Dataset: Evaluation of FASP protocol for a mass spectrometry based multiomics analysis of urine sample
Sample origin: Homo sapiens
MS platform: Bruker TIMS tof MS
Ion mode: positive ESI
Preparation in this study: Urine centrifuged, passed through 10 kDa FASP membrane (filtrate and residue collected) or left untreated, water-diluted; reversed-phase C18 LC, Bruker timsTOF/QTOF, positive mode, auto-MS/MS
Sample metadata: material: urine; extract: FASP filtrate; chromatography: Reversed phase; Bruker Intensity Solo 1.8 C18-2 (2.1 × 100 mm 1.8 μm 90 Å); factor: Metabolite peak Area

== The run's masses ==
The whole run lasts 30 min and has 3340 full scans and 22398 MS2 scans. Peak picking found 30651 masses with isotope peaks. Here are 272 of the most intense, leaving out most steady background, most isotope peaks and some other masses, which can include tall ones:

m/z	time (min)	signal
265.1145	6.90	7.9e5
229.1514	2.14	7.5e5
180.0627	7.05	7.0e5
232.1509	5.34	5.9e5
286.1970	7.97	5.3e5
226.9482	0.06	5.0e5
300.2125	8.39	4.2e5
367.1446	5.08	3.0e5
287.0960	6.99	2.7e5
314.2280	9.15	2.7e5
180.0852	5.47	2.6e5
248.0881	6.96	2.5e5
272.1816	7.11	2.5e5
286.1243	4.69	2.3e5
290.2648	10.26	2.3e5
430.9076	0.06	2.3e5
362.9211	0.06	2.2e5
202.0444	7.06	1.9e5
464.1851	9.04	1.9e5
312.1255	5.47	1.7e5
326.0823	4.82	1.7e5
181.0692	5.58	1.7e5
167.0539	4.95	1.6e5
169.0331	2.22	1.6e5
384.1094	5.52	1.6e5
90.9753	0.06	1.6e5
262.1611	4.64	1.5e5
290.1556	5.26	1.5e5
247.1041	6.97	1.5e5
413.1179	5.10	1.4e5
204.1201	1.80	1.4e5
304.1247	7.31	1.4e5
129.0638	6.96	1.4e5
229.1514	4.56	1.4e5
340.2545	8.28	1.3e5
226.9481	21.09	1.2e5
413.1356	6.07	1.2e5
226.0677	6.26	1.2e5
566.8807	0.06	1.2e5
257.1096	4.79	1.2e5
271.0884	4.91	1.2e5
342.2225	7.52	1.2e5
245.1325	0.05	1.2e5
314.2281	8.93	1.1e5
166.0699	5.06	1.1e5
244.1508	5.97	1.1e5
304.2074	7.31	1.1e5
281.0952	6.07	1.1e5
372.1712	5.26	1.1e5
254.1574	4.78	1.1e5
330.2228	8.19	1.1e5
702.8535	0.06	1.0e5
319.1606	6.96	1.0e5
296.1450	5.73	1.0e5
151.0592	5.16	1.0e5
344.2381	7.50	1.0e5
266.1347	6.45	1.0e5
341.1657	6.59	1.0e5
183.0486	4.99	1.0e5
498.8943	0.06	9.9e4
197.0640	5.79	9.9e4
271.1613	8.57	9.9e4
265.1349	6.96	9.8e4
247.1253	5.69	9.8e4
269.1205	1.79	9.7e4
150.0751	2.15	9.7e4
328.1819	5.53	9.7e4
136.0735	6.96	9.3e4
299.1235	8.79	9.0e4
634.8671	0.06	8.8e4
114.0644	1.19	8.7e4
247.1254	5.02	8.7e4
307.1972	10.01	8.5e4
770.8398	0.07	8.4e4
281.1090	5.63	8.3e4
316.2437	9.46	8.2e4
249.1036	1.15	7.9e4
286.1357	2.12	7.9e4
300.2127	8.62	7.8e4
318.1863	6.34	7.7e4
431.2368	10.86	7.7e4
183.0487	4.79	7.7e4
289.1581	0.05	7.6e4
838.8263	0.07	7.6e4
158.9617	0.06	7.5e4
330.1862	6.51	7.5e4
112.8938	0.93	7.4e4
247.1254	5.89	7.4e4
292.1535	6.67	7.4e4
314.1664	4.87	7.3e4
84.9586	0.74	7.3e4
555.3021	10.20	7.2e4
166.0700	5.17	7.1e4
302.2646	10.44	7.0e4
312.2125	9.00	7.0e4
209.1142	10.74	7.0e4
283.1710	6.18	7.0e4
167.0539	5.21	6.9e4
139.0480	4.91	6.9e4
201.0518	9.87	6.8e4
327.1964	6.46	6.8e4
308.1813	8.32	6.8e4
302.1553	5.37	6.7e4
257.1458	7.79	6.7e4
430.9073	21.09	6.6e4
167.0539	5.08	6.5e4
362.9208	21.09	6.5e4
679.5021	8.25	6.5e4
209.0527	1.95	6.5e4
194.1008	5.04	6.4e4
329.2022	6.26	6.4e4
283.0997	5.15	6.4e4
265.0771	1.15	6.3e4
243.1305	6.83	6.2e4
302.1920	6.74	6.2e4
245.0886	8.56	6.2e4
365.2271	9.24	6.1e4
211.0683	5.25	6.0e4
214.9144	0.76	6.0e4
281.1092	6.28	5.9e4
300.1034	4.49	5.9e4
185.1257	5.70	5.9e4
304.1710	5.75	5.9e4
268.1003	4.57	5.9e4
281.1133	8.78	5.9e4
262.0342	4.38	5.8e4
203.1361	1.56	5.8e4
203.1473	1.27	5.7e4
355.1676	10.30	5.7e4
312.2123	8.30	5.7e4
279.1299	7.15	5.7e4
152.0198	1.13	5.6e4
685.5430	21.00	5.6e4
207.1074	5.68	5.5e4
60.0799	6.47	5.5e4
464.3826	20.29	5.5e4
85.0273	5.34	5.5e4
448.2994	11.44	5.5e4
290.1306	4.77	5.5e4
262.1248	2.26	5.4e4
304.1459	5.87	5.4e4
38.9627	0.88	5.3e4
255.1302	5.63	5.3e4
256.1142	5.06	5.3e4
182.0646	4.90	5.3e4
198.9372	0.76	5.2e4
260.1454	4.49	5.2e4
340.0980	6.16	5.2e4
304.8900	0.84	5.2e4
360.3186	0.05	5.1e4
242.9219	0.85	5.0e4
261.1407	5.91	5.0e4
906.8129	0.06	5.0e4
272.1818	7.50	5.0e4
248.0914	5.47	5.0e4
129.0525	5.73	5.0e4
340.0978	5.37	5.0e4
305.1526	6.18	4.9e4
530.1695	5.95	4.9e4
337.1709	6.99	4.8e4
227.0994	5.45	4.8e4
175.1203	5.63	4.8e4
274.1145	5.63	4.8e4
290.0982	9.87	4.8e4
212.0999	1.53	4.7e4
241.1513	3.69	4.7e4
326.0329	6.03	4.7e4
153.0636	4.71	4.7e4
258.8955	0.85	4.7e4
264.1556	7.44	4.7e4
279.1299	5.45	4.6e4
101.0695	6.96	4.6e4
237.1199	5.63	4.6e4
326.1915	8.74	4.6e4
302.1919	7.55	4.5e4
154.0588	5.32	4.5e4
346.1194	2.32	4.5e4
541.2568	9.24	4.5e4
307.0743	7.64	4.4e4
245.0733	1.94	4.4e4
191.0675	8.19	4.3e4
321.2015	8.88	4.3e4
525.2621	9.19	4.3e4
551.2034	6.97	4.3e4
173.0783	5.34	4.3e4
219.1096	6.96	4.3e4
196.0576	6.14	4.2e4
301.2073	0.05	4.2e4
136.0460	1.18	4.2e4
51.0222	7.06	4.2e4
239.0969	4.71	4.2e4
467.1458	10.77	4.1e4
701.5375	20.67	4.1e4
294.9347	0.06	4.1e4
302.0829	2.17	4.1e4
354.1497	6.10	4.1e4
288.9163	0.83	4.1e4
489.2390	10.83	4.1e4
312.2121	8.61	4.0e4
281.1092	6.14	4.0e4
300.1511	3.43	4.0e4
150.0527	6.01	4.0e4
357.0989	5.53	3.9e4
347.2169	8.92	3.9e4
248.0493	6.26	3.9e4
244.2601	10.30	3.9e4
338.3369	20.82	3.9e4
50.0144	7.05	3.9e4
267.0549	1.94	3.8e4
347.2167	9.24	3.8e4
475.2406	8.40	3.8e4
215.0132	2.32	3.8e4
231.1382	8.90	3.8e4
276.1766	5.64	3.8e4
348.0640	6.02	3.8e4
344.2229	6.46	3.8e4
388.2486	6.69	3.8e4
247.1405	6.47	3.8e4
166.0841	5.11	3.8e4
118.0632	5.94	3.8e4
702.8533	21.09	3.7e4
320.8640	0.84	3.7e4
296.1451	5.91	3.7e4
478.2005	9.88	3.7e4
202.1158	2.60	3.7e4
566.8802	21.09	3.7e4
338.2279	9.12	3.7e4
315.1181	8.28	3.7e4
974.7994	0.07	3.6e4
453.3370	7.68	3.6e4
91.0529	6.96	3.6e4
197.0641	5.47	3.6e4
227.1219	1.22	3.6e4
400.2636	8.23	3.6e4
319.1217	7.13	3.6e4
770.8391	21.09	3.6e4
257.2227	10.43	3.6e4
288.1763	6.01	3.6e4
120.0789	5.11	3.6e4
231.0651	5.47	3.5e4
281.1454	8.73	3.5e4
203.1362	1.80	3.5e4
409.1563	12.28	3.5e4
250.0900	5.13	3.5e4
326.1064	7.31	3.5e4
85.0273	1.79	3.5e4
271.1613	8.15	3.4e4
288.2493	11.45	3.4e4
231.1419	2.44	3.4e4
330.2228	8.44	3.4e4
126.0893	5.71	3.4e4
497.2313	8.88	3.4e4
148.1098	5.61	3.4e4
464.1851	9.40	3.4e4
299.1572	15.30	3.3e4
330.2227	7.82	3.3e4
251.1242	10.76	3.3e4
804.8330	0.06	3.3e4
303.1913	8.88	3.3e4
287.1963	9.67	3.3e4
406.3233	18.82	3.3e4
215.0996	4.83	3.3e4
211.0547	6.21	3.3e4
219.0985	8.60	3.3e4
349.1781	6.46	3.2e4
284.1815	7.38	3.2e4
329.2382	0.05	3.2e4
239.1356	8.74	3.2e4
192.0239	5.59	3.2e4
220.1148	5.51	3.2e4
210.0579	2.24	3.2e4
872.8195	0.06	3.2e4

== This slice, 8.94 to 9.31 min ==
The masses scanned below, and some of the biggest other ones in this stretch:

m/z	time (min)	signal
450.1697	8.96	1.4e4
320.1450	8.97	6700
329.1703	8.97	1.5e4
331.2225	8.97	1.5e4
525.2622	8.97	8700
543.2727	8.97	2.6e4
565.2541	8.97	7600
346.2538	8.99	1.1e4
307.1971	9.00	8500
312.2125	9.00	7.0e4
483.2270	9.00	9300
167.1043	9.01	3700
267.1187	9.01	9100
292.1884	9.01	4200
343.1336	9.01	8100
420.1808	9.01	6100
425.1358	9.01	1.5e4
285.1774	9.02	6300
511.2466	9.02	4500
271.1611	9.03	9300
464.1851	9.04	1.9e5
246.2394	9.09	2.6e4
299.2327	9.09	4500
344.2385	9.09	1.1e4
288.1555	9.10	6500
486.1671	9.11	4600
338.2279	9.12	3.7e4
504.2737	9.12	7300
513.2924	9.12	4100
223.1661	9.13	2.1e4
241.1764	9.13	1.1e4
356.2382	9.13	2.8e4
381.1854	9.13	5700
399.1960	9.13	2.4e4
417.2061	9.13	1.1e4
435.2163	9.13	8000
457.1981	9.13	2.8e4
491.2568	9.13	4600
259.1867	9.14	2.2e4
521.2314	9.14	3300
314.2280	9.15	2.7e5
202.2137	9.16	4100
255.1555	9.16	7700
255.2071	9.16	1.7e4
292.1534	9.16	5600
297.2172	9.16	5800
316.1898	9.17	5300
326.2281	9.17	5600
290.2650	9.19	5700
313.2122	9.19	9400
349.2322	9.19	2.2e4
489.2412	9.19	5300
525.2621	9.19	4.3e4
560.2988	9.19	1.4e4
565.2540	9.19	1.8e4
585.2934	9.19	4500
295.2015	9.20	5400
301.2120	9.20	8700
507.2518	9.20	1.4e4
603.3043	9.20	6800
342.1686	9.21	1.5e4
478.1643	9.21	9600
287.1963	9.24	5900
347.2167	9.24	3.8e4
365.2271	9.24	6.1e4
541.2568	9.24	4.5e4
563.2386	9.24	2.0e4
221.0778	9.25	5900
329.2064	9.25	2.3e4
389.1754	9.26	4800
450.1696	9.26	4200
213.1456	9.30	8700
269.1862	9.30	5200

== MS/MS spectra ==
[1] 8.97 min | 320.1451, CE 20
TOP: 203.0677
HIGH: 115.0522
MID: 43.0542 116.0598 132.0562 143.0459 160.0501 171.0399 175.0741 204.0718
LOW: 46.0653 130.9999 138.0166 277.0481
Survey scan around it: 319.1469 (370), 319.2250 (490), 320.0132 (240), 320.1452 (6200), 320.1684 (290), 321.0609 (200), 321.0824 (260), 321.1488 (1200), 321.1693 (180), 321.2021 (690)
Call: Ion formula probably C17H22NO5+. This scan alone may not settle the call.
Annotated peaks:
m/z 43.0542 C3H7+
m/z 46.0653 C2H8N+
m/z 115.0522 C9H7+
m/z 138.0166 C6H4NO3+
m/z 175.0741 C11H11O2+
m/z 203.0677 C12H11O3+

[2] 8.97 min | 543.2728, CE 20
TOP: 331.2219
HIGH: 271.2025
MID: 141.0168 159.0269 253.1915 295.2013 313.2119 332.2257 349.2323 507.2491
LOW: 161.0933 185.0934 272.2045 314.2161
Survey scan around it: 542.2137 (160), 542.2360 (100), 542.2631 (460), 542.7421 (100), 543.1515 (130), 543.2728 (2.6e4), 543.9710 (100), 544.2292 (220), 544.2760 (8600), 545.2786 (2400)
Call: C27H43O11+; most likely C27H42O11 as [M+H]+. No structure assigned. Likely class: Steroids and steroid derivatives.
Structure candidates for C27H42O11 [M+H]+, most likely first:
CC12CCC(OC3OC(C(=O)O)C(O)C(O)C3O)CC1CCC1C2C(=O)CC2(C)C1CCC2(O)C(O)CO 0.16
Cortolone-3-glucuronide, CC12CC(OC3OC(C(=O)O)C(O)C(O)C3O)CCC1CCC1C2C(=O)CC2(C)C1CCC2(O)C(O)CO 0.07
CC12CCC(O)CC1CCC1C2C(O)CC2(C)C1CCC2(O)C(=O)COC1OC(C(=O)O)C(O)C(O)C1O 0.04
something else 0.73
Annotated peaks:
m/z 141.0168 C6H5O4+
m/z 159.0269 C6H7O5+
m/z 185.0934 C13H13O+
m/z 253.1915 C19H25+
m/z 271.2025 C19H27O+
m/z 295.2013 C21H27O+
m/z 313.2119 C21H29O2+
m/z 331.2219 C21H31O3+
m/z 349.2323 C21H33O4+

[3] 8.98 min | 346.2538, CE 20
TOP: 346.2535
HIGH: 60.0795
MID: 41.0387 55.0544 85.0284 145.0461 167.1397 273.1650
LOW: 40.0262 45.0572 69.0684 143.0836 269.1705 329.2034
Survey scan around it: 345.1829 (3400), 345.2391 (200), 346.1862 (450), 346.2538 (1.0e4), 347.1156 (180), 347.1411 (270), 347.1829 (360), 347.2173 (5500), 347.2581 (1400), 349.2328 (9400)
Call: Ion formula probably C18H36NO5+. This scan alone may not settle the call.
Annotated peaks:
m/z 41.0387 C3H5+
m/z 55.0544 C4H7+
m/z 60.0795 C3H10N+
m/z 69.0684 C5H9+
m/z 85.0284 C4H5O2+
m/z 143.0836 C11H11+
m/z 269.1705 C15H25O4+
m/z 273.1650 C14H25O5+
m/z 346.2535 precursor

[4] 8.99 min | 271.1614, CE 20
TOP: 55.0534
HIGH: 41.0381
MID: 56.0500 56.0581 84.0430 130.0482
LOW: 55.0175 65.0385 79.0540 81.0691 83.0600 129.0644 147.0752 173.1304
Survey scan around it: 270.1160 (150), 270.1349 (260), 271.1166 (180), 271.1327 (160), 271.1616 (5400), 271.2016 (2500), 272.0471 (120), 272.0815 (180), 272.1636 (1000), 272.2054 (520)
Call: Tentatively the lipid FA 8:1 amide of glutamine (C13H22N2O4, [M+H]+).
Annotated peaks:
m/z 41.0381 C3H5+
m/z 55.0175 C3H3O+
m/z 55.0534 C4H7+
m/z 56.0500 C3H6N+
m/z 65.0385 C5H5+
m/z 79.0540 C6H7+
m/z 81.0691 C6H9+
m/z 83.0600 C4H7N2+
m/z 84.0430 C4H6NO+
m/z 129.0644 C5H9N2O2+
m/z 130.0482 C5H8NO3+
m/z 147.0752 C5H11N2O3+

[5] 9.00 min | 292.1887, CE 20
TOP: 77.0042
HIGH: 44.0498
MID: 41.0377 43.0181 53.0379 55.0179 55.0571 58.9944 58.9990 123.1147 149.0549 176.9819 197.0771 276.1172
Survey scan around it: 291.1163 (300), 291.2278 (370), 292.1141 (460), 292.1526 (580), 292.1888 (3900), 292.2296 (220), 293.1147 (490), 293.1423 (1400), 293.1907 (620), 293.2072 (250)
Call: Ion formula probably C17H26NO3+. Some main peaks are unassigned, so the spectrum may be mixed.

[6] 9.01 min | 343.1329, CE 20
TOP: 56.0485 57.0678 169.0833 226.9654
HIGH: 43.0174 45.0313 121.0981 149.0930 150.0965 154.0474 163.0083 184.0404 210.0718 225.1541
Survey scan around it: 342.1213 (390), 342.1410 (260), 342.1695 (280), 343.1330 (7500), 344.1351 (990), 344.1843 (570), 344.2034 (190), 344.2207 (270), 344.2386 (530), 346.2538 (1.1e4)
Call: Ion formula probably C16H23O8+. This scan alone may not settle the call. Some main peaks are unassigned, so the spectrum may be mixed.

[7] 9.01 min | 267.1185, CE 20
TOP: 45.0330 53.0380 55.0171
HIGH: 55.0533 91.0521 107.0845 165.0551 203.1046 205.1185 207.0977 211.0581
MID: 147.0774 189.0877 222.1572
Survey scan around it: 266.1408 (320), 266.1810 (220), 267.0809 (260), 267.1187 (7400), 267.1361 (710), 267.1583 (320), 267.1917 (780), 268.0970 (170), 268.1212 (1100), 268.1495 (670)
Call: Composition C14H19O5+; not identified further. This scan alone may not settle the call.
Annotated peaks:
m/z 45.0330 C2H5O+
m/z 53.0380 C4H5+
m/z 55.0171 C3H3O+
m/z 55.0533 C4H7+
m/z 91.0521 C7H7+
m/z 107.0845 C8H11+
m/z 165.0551 C9H9O3+
m/z 203.1046 C13H15O2+
m/z 211.0581 C10H11O5+

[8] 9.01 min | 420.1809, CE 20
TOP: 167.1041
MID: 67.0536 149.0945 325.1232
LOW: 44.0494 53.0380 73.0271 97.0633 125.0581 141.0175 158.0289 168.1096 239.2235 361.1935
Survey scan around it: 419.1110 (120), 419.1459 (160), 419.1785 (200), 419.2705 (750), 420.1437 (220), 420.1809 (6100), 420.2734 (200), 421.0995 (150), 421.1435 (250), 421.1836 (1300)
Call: Ion formula probably C18H30NO10+. This scan alone may not settle the call.
Annotated peaks:
m/z 53.0380 C4H5+
m/z 67.0536 C5H7+
m/z 73.0271 C3H5O2+
m/z 97.0633 C6H9O+
m/z 125.0581 C7H9O2+
m/z 141.0175 C6H5O4+
m/z 149.0945 C10H13O+
m/z 158.0289 C2H8NO7+
m/z 167.1041 C10H15O2+
m/z 325.1232 C16H21O7+

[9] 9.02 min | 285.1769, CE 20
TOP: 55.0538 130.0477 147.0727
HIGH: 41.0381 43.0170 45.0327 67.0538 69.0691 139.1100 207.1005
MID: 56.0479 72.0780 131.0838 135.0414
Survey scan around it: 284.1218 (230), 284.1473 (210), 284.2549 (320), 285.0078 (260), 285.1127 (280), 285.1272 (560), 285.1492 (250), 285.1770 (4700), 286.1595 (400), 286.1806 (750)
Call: Ion formula probably C14H25N2O4+.
Annotated peaks:
m/z 41.0381 C3H5+
m/z 43.0170 C2H3O+
m/z 45.0327 C2H5O+
m/z 55.0538 C4H7+
m/z 56.0479 C3H6N+
m/z 67.0538 C5H7+
m/z 69.0691 C5H9+
m/z 130.0477 C5H8NO3+
m/z 131.0838 C10H11+
m/z 139.1100 C9H15O+
m/z 207.1005 C12H15O3+

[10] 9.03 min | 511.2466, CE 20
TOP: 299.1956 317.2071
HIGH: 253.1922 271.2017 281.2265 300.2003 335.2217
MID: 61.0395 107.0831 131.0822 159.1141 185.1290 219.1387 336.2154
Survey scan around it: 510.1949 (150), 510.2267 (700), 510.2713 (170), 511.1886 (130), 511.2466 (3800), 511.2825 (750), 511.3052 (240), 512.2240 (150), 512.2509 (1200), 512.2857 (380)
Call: Unassigned.

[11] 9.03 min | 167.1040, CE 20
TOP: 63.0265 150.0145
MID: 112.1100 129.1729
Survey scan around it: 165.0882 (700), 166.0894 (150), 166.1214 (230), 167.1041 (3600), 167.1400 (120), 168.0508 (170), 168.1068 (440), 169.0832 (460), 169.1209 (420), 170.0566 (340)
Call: Comes out with scan 8, whose fragments include this mass, so it may be a piece broken off in the ion source. Without that clue: Composition C10H15O2+; not identified further. This scan alone may not settle the call. Some main peaks are unassigned, so the spectrum may be mixed.

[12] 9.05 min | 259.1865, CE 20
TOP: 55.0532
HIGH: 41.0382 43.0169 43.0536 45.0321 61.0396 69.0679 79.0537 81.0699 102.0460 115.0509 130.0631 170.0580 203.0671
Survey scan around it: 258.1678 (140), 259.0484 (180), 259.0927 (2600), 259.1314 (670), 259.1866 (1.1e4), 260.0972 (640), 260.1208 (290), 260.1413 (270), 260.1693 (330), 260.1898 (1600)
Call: By mass alone: 81.0699 C6H9+, 69.0679 C5H9+, 55.0532 C4H7+, 45.0321 C2H5O+, 43.0536 C3H7+, 43.0169 C2H3O+, 41.0382 C3H5+.

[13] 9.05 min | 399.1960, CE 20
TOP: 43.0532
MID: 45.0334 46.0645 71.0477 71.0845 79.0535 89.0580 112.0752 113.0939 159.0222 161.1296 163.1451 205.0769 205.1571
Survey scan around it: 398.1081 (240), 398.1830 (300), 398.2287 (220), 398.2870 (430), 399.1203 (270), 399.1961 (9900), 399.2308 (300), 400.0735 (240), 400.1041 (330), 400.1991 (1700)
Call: By mass alone: 89.0580 C4H9O2+, 71.0845 C5H11+, 46.0645 C2H8N+, 45.0334 C2H5O+, 43.0532 C3H7+. Formula candidates: C15H31N2O10+, score 0.19.

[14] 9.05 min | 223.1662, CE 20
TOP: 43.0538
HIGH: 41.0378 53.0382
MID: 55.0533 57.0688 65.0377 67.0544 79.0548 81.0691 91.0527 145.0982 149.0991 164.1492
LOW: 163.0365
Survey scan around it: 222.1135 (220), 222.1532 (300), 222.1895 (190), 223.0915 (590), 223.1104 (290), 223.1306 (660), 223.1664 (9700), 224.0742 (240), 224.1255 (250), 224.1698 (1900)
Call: C14H23O2+; most likely C14H22O2 as [M+H]+. No structure assigned. This scan alone may not settle the call.
Annotated peaks:
m/z 41.0378 C3H5+
m/z 43.0538 C3H7+
m/z 53.0382 C4H5+
m/z 55.0533 C4H7+
m/z 57.0688 C4H9+
m/z 65.0377 C5H5+
m/z 67.0544 C5H7+
m/z 79.0548 C6H7+
m/z 81.0691 C6H9+
m/z 91.0527 C7H7+

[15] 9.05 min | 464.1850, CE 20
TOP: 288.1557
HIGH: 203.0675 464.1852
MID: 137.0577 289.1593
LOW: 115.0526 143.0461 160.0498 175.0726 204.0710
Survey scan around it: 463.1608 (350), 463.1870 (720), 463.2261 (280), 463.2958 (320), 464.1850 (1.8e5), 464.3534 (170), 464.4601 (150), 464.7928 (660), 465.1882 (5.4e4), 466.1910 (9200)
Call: Composition C23H30NO9+; not identified further. Likely class: Organooxygen compounds.
Annotated peaks:
m/z 115.0526 C9H7+
m/z 137.0577 C8H9O2+
m/z 175.0726 C11H11O2+
m/z 203.0675 C12H11O3+
m/z 464.1852 precursor

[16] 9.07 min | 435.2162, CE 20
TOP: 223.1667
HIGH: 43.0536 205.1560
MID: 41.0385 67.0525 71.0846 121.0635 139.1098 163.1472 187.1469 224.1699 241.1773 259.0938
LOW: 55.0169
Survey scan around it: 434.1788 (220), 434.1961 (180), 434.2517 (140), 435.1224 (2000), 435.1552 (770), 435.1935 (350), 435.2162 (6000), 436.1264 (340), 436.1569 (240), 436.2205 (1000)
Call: Ion formula probably C20H35O10+.
Annotated peaks:
m/z 41.0385 C3H5+
m/z 43.0536 C3H7+
m/z 55.0169 C3H3O+
m/z 67.0525 C5H7+
m/z 71.0846 C5H11+
m/z 121.0635 C8H9O+
m/z 139.1098 C9H15O+
m/z 163.1472 C12H19+
m/z 187.1469 C14H19+
m/z 205.1560 C14H21O+
m/z 223.1667 C14H23O2+
m/z 241.1773 C14H25O3+

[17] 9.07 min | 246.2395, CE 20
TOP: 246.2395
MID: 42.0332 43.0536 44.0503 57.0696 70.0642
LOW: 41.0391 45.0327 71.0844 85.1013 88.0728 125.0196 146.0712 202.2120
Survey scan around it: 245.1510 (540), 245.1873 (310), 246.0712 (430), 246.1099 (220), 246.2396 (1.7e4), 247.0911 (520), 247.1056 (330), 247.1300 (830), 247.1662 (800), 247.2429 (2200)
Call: Ion formula probably C14H32NO2+.
Structure candidates for C14H31NO2 [M+H]+, most likely first:
2-[decyl(2-hydroxyethyl)amino]ethanol, CCCCCCCCCCN(CCO)CCO 0.14
something else 0.86
Annotated peaks:
m/z 41.0391 C3H5+
m/z 42.0332 C2H4N+
m/z 43.0536 C3H7+
m/z 44.0503 C2H6N+
m/z 45.0327 C2H5O+
m/z 57.0696 C4H9+
m/z 70.0642 C4H8N+
m/z 71.0844 C5H11+
m/z 85.1013 C6H13+
m/z 246.2395 precursor

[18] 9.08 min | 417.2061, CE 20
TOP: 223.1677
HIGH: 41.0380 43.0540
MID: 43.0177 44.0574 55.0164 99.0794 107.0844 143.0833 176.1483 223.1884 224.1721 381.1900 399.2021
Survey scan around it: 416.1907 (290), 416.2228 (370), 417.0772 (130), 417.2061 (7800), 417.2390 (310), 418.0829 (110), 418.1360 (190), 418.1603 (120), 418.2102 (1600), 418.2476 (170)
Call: Ion formula probably C20H33O9+. This scan alone may not settle the call.
Annotated peaks:
m/z 41.0380 C3H5+
m/z 43.0177 C2H3O+
m/z 43.0540 C3H7+
m/z 55.0164 C3H3O+
m/z 99.0794 C6H11O+
m/z 107.0844 C8H11+
m/z 143.0833 C11H11+
m/z 223.1677 C14H23O2+
m/z 381.1900 C20H29O7+
m/z 399.2021 C20H31O8+

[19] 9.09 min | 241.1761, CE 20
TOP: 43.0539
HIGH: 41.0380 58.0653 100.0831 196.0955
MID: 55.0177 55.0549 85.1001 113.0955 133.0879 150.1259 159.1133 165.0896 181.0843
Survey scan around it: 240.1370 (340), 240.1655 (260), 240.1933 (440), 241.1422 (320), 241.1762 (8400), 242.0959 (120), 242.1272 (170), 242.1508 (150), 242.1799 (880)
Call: Composition C14H25O3+; not identified further. Another ion of the same compound would help confirm this.
Annotated peaks:
m/z 41.0380 C3H5+
m/z 43.0539 C3H7+
m/z 55.0177 C3H3O+
m/z 55.0549 C4H7+
m/z 85.1001 C6H13+
m/z 113.0955 C7H13O+

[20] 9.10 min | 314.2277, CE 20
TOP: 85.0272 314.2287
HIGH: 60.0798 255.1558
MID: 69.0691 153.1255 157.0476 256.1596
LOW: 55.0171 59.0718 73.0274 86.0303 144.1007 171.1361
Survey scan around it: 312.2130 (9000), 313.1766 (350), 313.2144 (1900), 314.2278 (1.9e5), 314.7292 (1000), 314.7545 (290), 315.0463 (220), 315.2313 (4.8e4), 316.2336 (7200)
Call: Composition C17H32NO4+; not identified further.
Annotated peaks:
m/z 55.0171 C3H3O+
m/z 60.0798 C3H10N+
m/z 69.0691 C5H9+
m/z 73.0274 C3H5O2+
m/z 85.0272 C4H5O2+
m/z 144.1007 C7H14NO2+
m/z 153.1255 C10H17O+
m/z 157.0476 C7H9O4+
m/z 171.1361 C10H19O2+
m/z 255.1558 C14H23O4+
m/z 314.2287 precursor

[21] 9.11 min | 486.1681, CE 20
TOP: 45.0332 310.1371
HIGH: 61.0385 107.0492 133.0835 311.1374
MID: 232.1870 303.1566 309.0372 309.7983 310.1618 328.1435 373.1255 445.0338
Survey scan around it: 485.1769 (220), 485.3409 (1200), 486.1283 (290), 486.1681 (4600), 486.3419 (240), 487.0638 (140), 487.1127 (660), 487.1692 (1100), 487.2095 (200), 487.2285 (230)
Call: C23H29NNaO9+; most likely C23H29NO9 as [M+Na]+. No structure assigned. Another ion of the same compound would help confirm this.
Annotated peaks:
m/z 45.0332 C2H5O+
m/z 107.0492 C7H7O+
m/z 133.0835 C6H13O3+
m/z 309.0372 C15H10NaO6+

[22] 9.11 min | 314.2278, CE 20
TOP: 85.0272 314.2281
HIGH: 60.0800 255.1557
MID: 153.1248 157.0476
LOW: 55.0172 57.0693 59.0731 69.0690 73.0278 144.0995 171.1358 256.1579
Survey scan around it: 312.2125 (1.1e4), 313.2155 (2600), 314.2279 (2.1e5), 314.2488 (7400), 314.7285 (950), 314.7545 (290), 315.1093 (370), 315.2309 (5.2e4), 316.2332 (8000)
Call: Composition C17H32NO4+; not identified further.
Annotated peaks:
m/z 55.0172 C3H3O+
m/z 57.0693 C4H9+
m/z 60.0800 C3H10N+
m/z 69.0690 C5H9+
m/z 73.0278 C3H5O2+
m/z 85.0272 C4H5O2+
m/z 144.0995 C7H14NO2+
m/z 153.1248 C10H17O+
m/z 157.0476 C7H9O4+
m/z 171.1358 C10H19O2+
m/z 255.1557 C14H23O4+
m/z 314.2281 precursor

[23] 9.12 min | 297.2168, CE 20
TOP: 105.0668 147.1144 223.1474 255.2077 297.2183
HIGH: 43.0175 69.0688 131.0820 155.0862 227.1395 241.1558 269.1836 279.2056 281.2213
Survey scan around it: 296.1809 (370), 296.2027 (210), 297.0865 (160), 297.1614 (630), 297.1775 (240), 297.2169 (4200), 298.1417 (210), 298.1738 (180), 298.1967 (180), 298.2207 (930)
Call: Ion formula probably C21H29O+. This scan alone may not settle the call.

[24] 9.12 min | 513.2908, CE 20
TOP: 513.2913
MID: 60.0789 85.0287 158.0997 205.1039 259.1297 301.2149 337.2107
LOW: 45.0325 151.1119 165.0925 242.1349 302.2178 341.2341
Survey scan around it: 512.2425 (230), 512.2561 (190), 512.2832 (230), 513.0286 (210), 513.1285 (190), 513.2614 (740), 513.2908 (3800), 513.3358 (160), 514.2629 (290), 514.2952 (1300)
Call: By mass alone: 85.0287 C4H5O2+, 60.0789 C3H10N+, 45.0325 C2H5O+.

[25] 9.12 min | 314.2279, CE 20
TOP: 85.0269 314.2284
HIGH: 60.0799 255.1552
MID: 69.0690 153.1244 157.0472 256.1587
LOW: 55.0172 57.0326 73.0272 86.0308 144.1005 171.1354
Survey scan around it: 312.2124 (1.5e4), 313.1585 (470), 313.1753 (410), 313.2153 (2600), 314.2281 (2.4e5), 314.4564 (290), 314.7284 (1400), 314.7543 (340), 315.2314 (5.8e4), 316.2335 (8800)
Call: Composition C17H32NO4+; not identified further.
Annotated peaks:
m/z 55.0172 C3H3O+
m/z 57.0326 C3H5O+
m/z 60.0799 C3H10N+
m/z 69.0690 C5H9+
m/z 73.0272 C3H5O2+
m/z 85.0269 C4H5O2+
m/z 144.1005 C7H14NO2+
m/z 157.0472 C7H9O4+
m/z 171.1354 C10H19O2+
m/z 255.1552 C14H23O4+
m/z 314.2284 precursor

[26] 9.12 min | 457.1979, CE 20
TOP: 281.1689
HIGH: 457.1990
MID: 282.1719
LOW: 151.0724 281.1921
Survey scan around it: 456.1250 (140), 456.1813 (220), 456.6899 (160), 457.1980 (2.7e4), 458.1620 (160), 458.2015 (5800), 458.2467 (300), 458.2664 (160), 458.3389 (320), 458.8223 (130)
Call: Ion formula probably C20H34NaO10+.
Annotated peaks:
m/z 151.0724 C7H12NaO2+
m/z 281.1689 C14H26NaO4+
m/z 281.1921 C13H29O6+
m/z 457.1990 precursor

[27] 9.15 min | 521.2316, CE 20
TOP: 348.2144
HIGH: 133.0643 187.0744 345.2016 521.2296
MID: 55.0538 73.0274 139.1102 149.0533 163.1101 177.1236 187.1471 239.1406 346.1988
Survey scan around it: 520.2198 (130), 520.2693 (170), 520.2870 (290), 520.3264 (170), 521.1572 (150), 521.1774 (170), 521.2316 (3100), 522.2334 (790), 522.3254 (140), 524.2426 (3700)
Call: Neutral losses: C6H8O6 to 345.2016. By mass alone: 73.0274 C3H5O2+, 55.0538 C4H7+. Formula candidates: C22H37N2O12+, score 0.19.

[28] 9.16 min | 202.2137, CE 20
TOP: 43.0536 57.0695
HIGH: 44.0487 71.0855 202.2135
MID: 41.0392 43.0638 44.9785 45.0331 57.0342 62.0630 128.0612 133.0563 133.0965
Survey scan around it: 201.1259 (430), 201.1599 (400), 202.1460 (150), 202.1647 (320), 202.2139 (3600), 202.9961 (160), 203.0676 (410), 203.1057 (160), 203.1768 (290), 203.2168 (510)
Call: C12H28NO+; most likely C12H27NO as [M+H]+. No structure assigned.
Annotated peaks:
m/z 41.0392 C3H5+
m/z 43.0536 C3H7+
m/z 44.0487 C2H6N+
m/z 45.0331 C2H5O+
m/z 57.0342 C3H5O+
m/z 57.0695 C4H9+
m/z 71.0855 C5H11+
m/z 202.2135 precursor

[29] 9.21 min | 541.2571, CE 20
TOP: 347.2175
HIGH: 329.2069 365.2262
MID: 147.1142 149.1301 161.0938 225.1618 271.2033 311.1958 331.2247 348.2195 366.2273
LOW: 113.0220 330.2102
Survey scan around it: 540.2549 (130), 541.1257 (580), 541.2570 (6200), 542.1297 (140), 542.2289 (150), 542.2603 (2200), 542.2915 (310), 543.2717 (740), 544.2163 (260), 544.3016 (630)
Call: C27H41O11+; most likely C27H40O11 as [M+H]+. No structure assigned.
Structure candidates for C27H40O11 [M+H]+, most likely first:
CC12CCC(OC3OC(C(=O)O)C(O)C(O)C3O)CC1CCC1C2C(=O)CC2(C)C1CCC2(O)C(=O)CO 0.39
CC12CCC(O)CC1CCC1C2C(=O)CC2(C)C1CCC2(O)C(=O)COC1OC(C(=O)O)C(O)C(O)C1O 0.25
something else 0.36
Annotated peaks:
m/z 113.0220 C5H5O3+
m/z 149.1301 C11H17+
m/z 161.0938 C11H13O+
m/z 225.1618 C17H21+
m/z 271.2033 C19H27O+
m/z 311.1958 C21H27O2+
m/z 329.2069 C21H29O3+
m/z 331.2247 C21H31O3+
m/z 347.2175 C21H31O4+
m/z 365.2262 C21H33O5+

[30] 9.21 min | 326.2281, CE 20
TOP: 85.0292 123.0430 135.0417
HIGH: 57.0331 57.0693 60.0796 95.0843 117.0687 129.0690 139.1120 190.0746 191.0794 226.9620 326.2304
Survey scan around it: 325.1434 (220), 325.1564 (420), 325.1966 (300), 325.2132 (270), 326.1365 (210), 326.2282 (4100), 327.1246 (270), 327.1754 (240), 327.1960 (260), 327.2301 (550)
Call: Ion formula probably C18H32NO4+. This scan alone may not settle the call.
Annotated peaks:
m/z 57.0331 C3H5O+
m/z 57.0693 C4H9+
m/z 60.0796 C3H10N+
m/z 85.0292 C4H5O2+
m/z 95.0843 C7H11+
m/z 117.0687 C9H9+
m/z 123.0430 C7H7O2+
m/z 129.0690 C10H9+
m/z 135.0417 C8H7O2+
m/z 139.1120 C9H15O+
m/z 326.2304 precursor

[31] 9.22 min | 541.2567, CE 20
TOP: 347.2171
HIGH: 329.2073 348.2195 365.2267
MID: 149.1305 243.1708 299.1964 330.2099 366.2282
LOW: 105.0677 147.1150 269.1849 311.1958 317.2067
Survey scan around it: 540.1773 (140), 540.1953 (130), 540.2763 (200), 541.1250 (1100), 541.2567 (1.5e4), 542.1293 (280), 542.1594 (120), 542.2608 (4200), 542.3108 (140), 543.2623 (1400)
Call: C27H41O11+; most likely C27H40O11 as [M+H]+. No structure assigned. Likely class: Steroids and steroid derivatives.
Structure candidates for C27H40O11 [M+H]+, most likely first:
CC12CCC(OC3OC(C(=O)O)C(O)C(O)C3O)CC1CCC1C2C(=O)CC2(C)C1CCC2(O)C(=O)CO 0.39
CC12CCC(O)CC1CCC1C2C(=O)CC2(C)C1CCC2(O)C(=O)COC1OC(C(=O)O)C(O)C(O)C1O 0.25
something else 0.36
Annotated peaks:
m/z 105.0677 C8H9+
m/z 147.1150 C11H15+
m/z 149.1305 C11H17+
m/z 243.1708 C17H23O+
m/z 299.1964 C20H27O2+
m/z 311.1958 C21H27O2+
m/z 317.2067 C20H29O3+
m/z 329.2073 C21H29O3+
m/z 347.2171 C21H31O4+
m/z 365.2267 C21H33O5+

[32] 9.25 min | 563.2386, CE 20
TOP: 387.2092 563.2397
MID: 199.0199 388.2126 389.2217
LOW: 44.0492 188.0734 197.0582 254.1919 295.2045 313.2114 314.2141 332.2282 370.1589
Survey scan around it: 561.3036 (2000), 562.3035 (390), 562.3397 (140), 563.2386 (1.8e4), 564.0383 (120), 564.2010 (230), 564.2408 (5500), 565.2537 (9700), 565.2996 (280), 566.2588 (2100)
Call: Appears at about the same time as scan 29, and the two masses fit one molecule, C27H40O11, as [M+H]+ there and [M+Na]+ here. That would make the ion C27H40NaO11+.
Annotated peaks:
m/z 199.0199 C6H8NaO6+
m/z 387.2092 C21H32NaO5+
m/z 563.2397 precursor

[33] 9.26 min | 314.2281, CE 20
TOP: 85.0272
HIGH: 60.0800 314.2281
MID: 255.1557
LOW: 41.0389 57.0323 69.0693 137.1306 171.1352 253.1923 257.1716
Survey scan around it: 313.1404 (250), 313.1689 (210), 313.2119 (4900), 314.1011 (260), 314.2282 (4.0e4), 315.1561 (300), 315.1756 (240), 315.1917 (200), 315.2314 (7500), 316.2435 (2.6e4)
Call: Composition C17H32NO4+; not identified further.
Annotated peaks:
m/z 41.0389 C3H5+
m/z 57.0323 C3H5O+
m/z 60.0800 C3H10N+
m/z 69.0693 C5H9+
m/z 85.0272 C4H5O2+
m/z 137.1306 C10H17+
m/z 171.1352 C10H19O2+
m/z 255.1557 C14H23O4+
m/z 257.1716 C14H25O4+
m/z 314.2281 precursor

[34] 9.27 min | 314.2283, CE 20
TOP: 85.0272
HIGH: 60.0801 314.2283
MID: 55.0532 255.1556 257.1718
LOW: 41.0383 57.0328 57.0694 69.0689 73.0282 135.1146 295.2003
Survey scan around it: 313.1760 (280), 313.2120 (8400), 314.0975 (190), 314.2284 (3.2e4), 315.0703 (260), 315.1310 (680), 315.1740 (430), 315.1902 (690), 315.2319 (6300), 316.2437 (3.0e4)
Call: Composition C17H32NO4+; not identified further.
Annotated peaks:
m/z 41.0383 C3H5+
m/z 55.0532 C4H7+
m/z 57.0328 C3H5O+
m/z 57.0694 C4H9+
m/z 60.0801 C3H10N+
m/z 69.0689 C5H9+
m/z 73.0282 C3H5O2+
m/z 85.0272 C4H5O2+
m/z 135.1146 C10H15+
m/z 255.1556 C14H23O4+
m/z 257.1718 C14H25O4+
m/z 314.2283 precursor

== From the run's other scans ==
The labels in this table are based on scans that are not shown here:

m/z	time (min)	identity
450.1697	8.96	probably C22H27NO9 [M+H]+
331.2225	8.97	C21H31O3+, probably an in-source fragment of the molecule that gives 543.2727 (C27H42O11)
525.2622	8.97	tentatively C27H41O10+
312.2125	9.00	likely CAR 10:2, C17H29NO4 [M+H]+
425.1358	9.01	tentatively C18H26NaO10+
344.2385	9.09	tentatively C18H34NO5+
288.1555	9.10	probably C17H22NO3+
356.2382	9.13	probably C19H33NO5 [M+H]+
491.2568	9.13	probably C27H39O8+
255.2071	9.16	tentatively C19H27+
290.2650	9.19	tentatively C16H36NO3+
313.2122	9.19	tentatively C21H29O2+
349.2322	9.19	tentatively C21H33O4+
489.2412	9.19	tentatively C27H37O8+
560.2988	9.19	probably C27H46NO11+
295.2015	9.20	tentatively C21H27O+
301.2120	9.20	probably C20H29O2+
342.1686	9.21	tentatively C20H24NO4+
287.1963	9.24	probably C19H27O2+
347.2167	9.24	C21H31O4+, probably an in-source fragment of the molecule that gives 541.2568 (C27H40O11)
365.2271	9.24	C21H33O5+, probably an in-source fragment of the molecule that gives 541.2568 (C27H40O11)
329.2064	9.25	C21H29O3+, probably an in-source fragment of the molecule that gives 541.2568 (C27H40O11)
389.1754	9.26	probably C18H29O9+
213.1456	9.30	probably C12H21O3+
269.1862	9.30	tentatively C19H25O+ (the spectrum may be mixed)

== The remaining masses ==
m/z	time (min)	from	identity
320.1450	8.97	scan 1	tentatively C17H22NO5+
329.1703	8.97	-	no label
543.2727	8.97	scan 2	probably C27H42O11 [M+H]+
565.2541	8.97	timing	probably [M+Na]+ of the molecule that gives 543.2727 (C27H42O11)
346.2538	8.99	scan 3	tentatively C18H36NO5+
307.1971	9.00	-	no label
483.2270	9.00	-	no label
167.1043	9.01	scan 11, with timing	C10H15O2+, probably an in-source fragment of the molecule that gives 420.1808 (tentatively C18H30NO10+)
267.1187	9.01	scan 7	probably C14H19O5+
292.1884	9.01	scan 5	tentatively C17H26NO3+ (the spectrum may be mixed)
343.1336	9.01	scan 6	tentatively C16H23O8+ (the spectrum may be mixed)
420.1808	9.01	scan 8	tentatively C18H30NO10+
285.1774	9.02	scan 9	tentatively C14H25N2O4+
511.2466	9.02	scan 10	no label
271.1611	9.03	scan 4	tentatively FA 8:1 amide of glutamine, C13H22N2O4 [M+H]+
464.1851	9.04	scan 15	C23H30NO9+
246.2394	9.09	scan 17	tentatively C14H32NO2+
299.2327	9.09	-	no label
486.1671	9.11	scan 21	probably C23H29NO9 [M+Na]+
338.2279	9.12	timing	probably [M+H-H2O]+ of the molecule that gives 356.2382 (C19H33NO5)
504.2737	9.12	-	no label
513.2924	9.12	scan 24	no label
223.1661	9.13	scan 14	probably C14H22O2 [M+H]+
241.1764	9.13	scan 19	probably C14H25O3+
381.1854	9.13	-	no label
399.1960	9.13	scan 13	no label
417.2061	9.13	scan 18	tentatively C20H33O9+
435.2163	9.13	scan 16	tentatively C20H35O10+
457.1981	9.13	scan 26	tentatively C20H34NaO10+
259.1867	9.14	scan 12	no label
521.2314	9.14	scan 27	no label
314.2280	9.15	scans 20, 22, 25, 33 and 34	C17H32NO4+
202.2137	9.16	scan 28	probably C12H27NO [M+H]+
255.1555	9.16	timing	probably an in-source fragment of the molecule that gives 314.2280 (C17H32NO4+)
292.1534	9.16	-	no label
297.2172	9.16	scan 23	tentatively C21H29O+
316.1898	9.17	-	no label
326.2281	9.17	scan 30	tentatively C18H32NO4+
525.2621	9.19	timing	probably [M+H-H2O]+ of the molecule that gives 560.2988 (C27H42O11)
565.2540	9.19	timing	probably [M+Na]+ of the molecule that gives 560.2988 (C27H42O11)
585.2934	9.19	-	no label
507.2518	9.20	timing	probably [M+H-2H2O]+ of the molecule that gives 560.2988 (C27H42O11)
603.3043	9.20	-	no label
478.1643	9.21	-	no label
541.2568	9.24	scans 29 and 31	probably C27H40O11 [M+H]+
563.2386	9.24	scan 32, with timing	probably [M+Na]+ of the molecule that gives 541.2568 (C27H40O11)
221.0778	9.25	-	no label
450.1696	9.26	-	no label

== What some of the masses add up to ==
- At 8.97 min, 3 masses probably come from one molecule, C27H42O11: 543.2727 [M+H]+, 565.2541 [M+Na]+ and 331.2225 fragment.
- At 9.13 min, 2 masses probably come from one molecule, C19H33NO5: 356.2382 [M+H]+ and 338.2279 [M+H-H2O]+.
- At 9.19 min, 4 masses probably come from one molecule, C27H42O11: 560.2988 [M+NH4]+, 565.2540 [M+Na]+, 525.2621 [M+H-H2O]+ and 507.2518 [M+H-2H2O]+.
- At 9.24 min, 5 masses probably come from one molecule, C27H40O11: 541.2568 [M+H]+, 563.2386 [M+Na]+, 329.2064 fragment, 347.2167 fragment and 365.2271 fragment.